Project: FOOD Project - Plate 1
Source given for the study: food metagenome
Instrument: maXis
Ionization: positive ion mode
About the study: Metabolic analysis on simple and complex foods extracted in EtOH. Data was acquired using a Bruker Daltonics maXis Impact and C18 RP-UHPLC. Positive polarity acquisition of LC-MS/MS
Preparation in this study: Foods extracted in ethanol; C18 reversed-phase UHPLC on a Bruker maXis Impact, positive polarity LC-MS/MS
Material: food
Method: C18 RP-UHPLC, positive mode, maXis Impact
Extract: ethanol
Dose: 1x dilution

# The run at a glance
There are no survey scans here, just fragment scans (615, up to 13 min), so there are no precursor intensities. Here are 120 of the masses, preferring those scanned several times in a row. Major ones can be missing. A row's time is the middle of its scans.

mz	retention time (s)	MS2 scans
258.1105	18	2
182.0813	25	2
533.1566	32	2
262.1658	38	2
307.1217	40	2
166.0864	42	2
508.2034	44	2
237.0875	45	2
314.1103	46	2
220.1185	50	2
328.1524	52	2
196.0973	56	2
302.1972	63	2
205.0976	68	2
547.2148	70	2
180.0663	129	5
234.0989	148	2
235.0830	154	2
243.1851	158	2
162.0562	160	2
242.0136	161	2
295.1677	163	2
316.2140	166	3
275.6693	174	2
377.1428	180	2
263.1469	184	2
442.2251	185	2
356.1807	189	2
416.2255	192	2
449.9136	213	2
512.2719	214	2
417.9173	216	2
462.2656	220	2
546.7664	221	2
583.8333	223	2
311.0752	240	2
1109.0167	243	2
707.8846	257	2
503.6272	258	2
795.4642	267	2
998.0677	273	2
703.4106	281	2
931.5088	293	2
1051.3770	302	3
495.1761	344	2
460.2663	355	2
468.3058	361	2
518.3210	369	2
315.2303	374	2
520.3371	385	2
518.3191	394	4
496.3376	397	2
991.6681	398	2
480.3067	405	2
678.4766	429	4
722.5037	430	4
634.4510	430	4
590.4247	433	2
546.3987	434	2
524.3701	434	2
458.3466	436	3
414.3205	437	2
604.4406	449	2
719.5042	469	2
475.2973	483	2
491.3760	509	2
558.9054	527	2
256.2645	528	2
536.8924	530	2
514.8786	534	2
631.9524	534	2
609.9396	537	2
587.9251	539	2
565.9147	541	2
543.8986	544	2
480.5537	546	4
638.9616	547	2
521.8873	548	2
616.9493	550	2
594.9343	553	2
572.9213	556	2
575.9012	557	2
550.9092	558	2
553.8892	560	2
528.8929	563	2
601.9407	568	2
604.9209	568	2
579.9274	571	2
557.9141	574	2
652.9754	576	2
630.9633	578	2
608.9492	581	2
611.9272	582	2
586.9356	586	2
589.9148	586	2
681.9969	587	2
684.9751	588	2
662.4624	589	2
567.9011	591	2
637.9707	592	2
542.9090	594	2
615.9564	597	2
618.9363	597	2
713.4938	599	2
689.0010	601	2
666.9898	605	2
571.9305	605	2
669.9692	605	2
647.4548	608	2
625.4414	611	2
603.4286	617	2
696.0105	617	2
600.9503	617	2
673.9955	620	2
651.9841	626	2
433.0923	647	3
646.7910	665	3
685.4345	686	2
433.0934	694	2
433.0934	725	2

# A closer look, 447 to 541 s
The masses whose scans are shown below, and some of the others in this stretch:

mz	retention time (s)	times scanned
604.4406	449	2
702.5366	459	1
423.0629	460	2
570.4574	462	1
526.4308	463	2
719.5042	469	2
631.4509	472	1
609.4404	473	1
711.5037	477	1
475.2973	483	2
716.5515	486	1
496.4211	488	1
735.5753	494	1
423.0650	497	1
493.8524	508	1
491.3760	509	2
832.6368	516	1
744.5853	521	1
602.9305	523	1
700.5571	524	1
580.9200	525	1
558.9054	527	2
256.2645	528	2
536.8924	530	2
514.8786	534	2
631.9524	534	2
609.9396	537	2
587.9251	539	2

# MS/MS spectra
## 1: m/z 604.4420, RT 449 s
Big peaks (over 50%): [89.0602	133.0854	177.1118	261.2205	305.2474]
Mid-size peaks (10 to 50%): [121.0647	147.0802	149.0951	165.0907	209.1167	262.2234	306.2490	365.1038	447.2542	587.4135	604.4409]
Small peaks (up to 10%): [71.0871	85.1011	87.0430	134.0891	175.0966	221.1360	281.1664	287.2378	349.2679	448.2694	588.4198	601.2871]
Likely formula C32H58O9 ([M+NH4]+, ion C32H62NO9+). (p = 0.92).
Peak formulas, by exact mass: 604.4409 C32H62NO9+ (precursor); 587.4135 C32H59O9+ (loss of NH3); 447.2542 C22H39O9+ (loss of C10H23N); 305.2474 C20H33O2+; 287.2378 C20H31O+; 261.2205 C18H29O+; 209.1167 C12H17O3+; 175.0966 C8H15O4+; 165.0907 C10H13O2+; 149.0951 C10H13O+; 147.0802 C10H11O+; 121.0647 C8H9O+; 87.0430 C4H7O2+; 85.1011 C6H13+; 71.0871 C5H11+
Chance of each structure for C32H58O9 [M+NH4]+: CCCCCCCCCCc1ccc(OCCOCCOCCOCCOCCOCCOCCOCCO)cc1 (in silico) 14%; not listed 86%

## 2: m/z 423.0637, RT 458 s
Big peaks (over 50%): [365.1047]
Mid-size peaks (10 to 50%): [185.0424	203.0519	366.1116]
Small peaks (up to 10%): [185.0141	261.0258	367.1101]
Formula candidates: C14H21ClNaO11+ 0.13. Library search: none.

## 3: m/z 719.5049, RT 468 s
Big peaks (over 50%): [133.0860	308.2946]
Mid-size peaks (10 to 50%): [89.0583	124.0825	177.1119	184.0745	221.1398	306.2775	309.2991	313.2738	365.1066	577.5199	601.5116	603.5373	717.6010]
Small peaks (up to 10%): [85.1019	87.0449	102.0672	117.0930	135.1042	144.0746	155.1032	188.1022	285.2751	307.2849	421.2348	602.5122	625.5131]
Low-mass fragments fit 144.0746 C5H10N3O2+, 89.0583 C4H9O2+, 87.0449 C4H7O2+. No formula scored well. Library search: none.

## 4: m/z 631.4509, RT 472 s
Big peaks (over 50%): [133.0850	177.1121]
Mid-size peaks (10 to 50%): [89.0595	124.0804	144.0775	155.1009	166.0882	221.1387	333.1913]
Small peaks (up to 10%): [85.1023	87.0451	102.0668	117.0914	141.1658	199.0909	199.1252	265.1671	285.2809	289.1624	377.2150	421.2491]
Low-mass fragments fit 89.0595 C4H9O2+, 87.0451 C4H7O2+, 85.1023 C6H13+. No formula scored well. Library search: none.

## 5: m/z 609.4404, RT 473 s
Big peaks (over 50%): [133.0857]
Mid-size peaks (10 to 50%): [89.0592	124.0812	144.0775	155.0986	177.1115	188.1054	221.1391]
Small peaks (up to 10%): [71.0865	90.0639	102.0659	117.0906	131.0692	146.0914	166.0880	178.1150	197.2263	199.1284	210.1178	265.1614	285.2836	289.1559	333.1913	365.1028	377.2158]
Low-mass fragments fit 89.0592 C4H9O2+, 71.0865 C5H11+. No formula scored well. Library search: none.

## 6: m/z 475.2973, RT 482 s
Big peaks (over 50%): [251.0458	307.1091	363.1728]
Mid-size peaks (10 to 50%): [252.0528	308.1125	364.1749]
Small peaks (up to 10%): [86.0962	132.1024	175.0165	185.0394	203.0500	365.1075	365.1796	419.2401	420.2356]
Likely formula C28H43O4P ([M+H]+, ion C28H44O4P+). (p = 0.90).
Peak formulas, by exact mass: 363.1728 C20H28O4P+ (loss of C8H16); 307.1091 C16H20O4P+ (loss of C12H24)

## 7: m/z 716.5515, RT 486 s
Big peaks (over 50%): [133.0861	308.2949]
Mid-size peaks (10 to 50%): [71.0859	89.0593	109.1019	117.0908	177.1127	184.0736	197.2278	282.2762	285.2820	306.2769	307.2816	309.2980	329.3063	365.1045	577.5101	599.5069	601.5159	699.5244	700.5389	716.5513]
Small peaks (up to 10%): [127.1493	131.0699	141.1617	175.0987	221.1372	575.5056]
Tentative composition C36H78NO12+. (p = 0.76).
Peak formulas, by exact mass: 716.5513 C36H78NO12+ (precursor); 699.5244 C36H75O12+ (loss of NH3); 329.3063 C20H41O3+; 308.2949 C20H38NO+; 306.2769 C20H36NO+; 282.2762 C18H36NO+; 221.1372 C10H21O5+; 197.2278 C14H29+; 177.1127 C8H17O4+; 141.1617 C10H21+; 133.0861 C6H13O3+; 131.0699 C6H11O3+; 127.1493 C9H19+; 117.0908 C6H13O2+; 109.1019 C8H13+; 89.0593 C4H9O2+; 71.0859 C5H11+

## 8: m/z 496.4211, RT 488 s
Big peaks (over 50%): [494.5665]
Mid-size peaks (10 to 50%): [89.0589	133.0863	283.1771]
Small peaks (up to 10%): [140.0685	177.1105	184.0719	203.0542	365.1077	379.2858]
Tentative composition C26H58NO7+. This scan alone may not settle the call. Some main peaks are unassigned, so the spectrum may be mixed.

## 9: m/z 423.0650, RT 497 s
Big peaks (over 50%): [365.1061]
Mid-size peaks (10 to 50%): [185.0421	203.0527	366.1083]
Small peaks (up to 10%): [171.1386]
Formula candidates: C14H21ClNaO11+ 0.13. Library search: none.

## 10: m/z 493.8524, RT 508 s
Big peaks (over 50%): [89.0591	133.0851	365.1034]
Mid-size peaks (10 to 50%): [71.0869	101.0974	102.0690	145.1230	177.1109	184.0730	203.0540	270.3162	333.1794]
Low-mass fragments fit 101.0974 C6H13O+, 89.0591 C4H9O2+, 71.0869 C5H11+. No formula scored well. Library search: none.

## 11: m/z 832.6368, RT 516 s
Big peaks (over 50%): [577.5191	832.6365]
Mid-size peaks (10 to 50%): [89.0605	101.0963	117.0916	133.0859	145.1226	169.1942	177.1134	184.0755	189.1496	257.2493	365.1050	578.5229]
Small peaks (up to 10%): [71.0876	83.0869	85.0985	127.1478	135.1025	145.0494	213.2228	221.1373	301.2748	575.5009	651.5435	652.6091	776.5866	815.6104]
Precursor loses NH3 to 815.6104. Low-mass fragments fit 169.1942 C12H25+, 127.1478 C9H19+, 89.0605 C4H9O2+, 83.0869 C6H11+. No formula scored well. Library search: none.

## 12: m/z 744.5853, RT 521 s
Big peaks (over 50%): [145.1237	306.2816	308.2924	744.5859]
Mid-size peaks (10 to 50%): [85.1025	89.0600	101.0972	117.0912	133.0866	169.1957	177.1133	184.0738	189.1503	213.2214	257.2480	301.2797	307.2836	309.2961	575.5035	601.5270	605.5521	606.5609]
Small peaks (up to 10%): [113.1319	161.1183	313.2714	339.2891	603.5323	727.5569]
Precursor loses NH3 to 727.5569. Low-mass fragments fit 169.1957 C12H25+, 145.1237 C8H17O2+, 113.1319 C8H17+, 89.0600 C4H9O2+, 85.1025 C6H13+. No formula scored well. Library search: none.

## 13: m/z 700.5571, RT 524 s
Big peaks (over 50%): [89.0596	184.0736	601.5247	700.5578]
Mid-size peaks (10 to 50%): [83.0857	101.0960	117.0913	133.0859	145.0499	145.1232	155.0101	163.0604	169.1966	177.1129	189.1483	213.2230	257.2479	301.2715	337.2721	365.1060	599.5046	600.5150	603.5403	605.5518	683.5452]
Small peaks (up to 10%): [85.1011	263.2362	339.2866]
Low-mass fragments fit 169.1966 C12H25+, 89.0596 C4H9O2+, 85.1011 C6H13+, 83.0857 C6H11+. No formula scored well. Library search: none.

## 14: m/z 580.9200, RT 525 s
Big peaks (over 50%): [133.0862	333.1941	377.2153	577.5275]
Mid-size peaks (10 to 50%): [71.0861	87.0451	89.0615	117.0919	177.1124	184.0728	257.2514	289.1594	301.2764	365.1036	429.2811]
Low-mass fragments fit 87.0451 C4H7O2+, 71.0861 C5H11+. No formula scored well. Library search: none.

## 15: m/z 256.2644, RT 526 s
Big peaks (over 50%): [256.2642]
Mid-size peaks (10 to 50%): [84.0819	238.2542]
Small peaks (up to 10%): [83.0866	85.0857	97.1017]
Likely formula C16H33NO ([M+H]+, ion C16H34NO+). (p = 0.84).
Peak formulas, by exact mass: 256.2642 C16H34NO+ (precursor); 238.2542 C16H32N+ (loss of H2O); 97.1017 C7H13+ (loss of C9H21NO); 84.0819 C5H10N+ (loss of C11H24O); 83.0866 C6H11+ (loss of C10H23NO)

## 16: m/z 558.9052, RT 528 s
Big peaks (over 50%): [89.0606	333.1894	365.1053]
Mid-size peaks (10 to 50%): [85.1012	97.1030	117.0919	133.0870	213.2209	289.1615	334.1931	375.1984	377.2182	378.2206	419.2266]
Low-mass fragments fit 89.0606 C4H9O2+, 85.1012 C6H13+. No formula scored well. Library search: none.

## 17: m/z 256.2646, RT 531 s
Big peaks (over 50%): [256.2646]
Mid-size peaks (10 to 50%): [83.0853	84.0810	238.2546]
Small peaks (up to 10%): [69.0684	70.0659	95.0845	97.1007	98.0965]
Likely formula C16H33NO ([M+H]+, ion C16H34NO+). (p = 0.99).
Peak formulas, by exact mass: 256.2646 C16H34NO+ (precursor); 238.2546 C16H32N+ (loss of H2O); 98.0965 C6H12N+ (loss of C10H22O); 97.1007 C7H13+ (loss of C9H21NO); 95.0845 C7H11+; 84.0810 C5H10N+ (loss of C11H24O); 83.0853 C6H11+ (loss of C10H23NO); 70.0659 C4H8N+ (loss of C12H26O); 69.0684 C5H9+ (loss of C11H25NO)

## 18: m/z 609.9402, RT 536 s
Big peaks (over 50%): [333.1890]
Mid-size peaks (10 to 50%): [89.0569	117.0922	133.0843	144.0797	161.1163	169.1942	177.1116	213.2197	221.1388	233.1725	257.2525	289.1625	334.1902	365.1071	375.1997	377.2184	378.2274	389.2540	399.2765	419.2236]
Low-mass fragments fit 169.1942 C12H25+, 117.0922 C6H13O2+. No formula scored well. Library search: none.

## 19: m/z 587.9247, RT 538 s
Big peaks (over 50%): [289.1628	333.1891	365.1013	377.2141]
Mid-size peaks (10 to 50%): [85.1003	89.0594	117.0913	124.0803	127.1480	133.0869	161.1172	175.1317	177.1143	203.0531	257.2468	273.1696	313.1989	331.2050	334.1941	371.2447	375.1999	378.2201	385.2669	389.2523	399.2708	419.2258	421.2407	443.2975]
Low-mass fragments fit 127.1480 C9H19+, 89.0594 C4H9O2+, 85.1003 C6H13+. No formula scored well. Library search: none.

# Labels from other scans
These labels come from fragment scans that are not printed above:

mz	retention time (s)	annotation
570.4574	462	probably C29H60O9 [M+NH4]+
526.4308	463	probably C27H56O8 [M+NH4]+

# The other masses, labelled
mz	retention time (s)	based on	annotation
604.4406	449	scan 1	probably C32H58O9 [M+NH4]+
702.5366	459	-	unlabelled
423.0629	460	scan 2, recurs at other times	unlabelled (perhaps background, or a peak's tail)
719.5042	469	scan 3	unlabelled
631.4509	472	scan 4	unlabelled
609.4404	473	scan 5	unlabelled
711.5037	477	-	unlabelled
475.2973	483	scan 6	probably C28H43O4P [M+H]+
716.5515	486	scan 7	tentatively C36H78NO12+
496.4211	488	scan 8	tentatively C26H58NO7+ (the spectrum may be mixed)
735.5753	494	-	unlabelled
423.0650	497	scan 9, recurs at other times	unlabelled (perhaps background, or a peak's tail)
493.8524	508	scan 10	unlabelled
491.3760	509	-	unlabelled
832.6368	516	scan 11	unlabelled
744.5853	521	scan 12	unlabelled
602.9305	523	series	probably a PEG-type polymer or detergent, in a series 44.026 Da apart in neutral mass
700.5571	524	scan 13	unlabelled
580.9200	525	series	probably a PEG-type polymer or detergent, in a series 44.026 Da apart in neutral mass
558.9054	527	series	probably a PEG-type polymer or detergent, in a series 44.026 Da apart in neutral mass
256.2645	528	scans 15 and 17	probably C16H33NO [M+H]+
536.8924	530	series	probably a PEG-type polymer or detergent, in a series 44.026 Da apart in neutral mass
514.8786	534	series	probably a PEG-type polymer or detergent, in a series 44.026 Da apart in neutral mass
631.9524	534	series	probably a PEG-type polymer or detergent, in a series 44.026 Da apart in neutral mass
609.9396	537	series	probably a PEG-type polymer or detergent, in a series 44.026 Da apart in neutral mass
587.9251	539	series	probably a PEG-type polymer or detergent, in a series 44.026 Da apart in neutral mass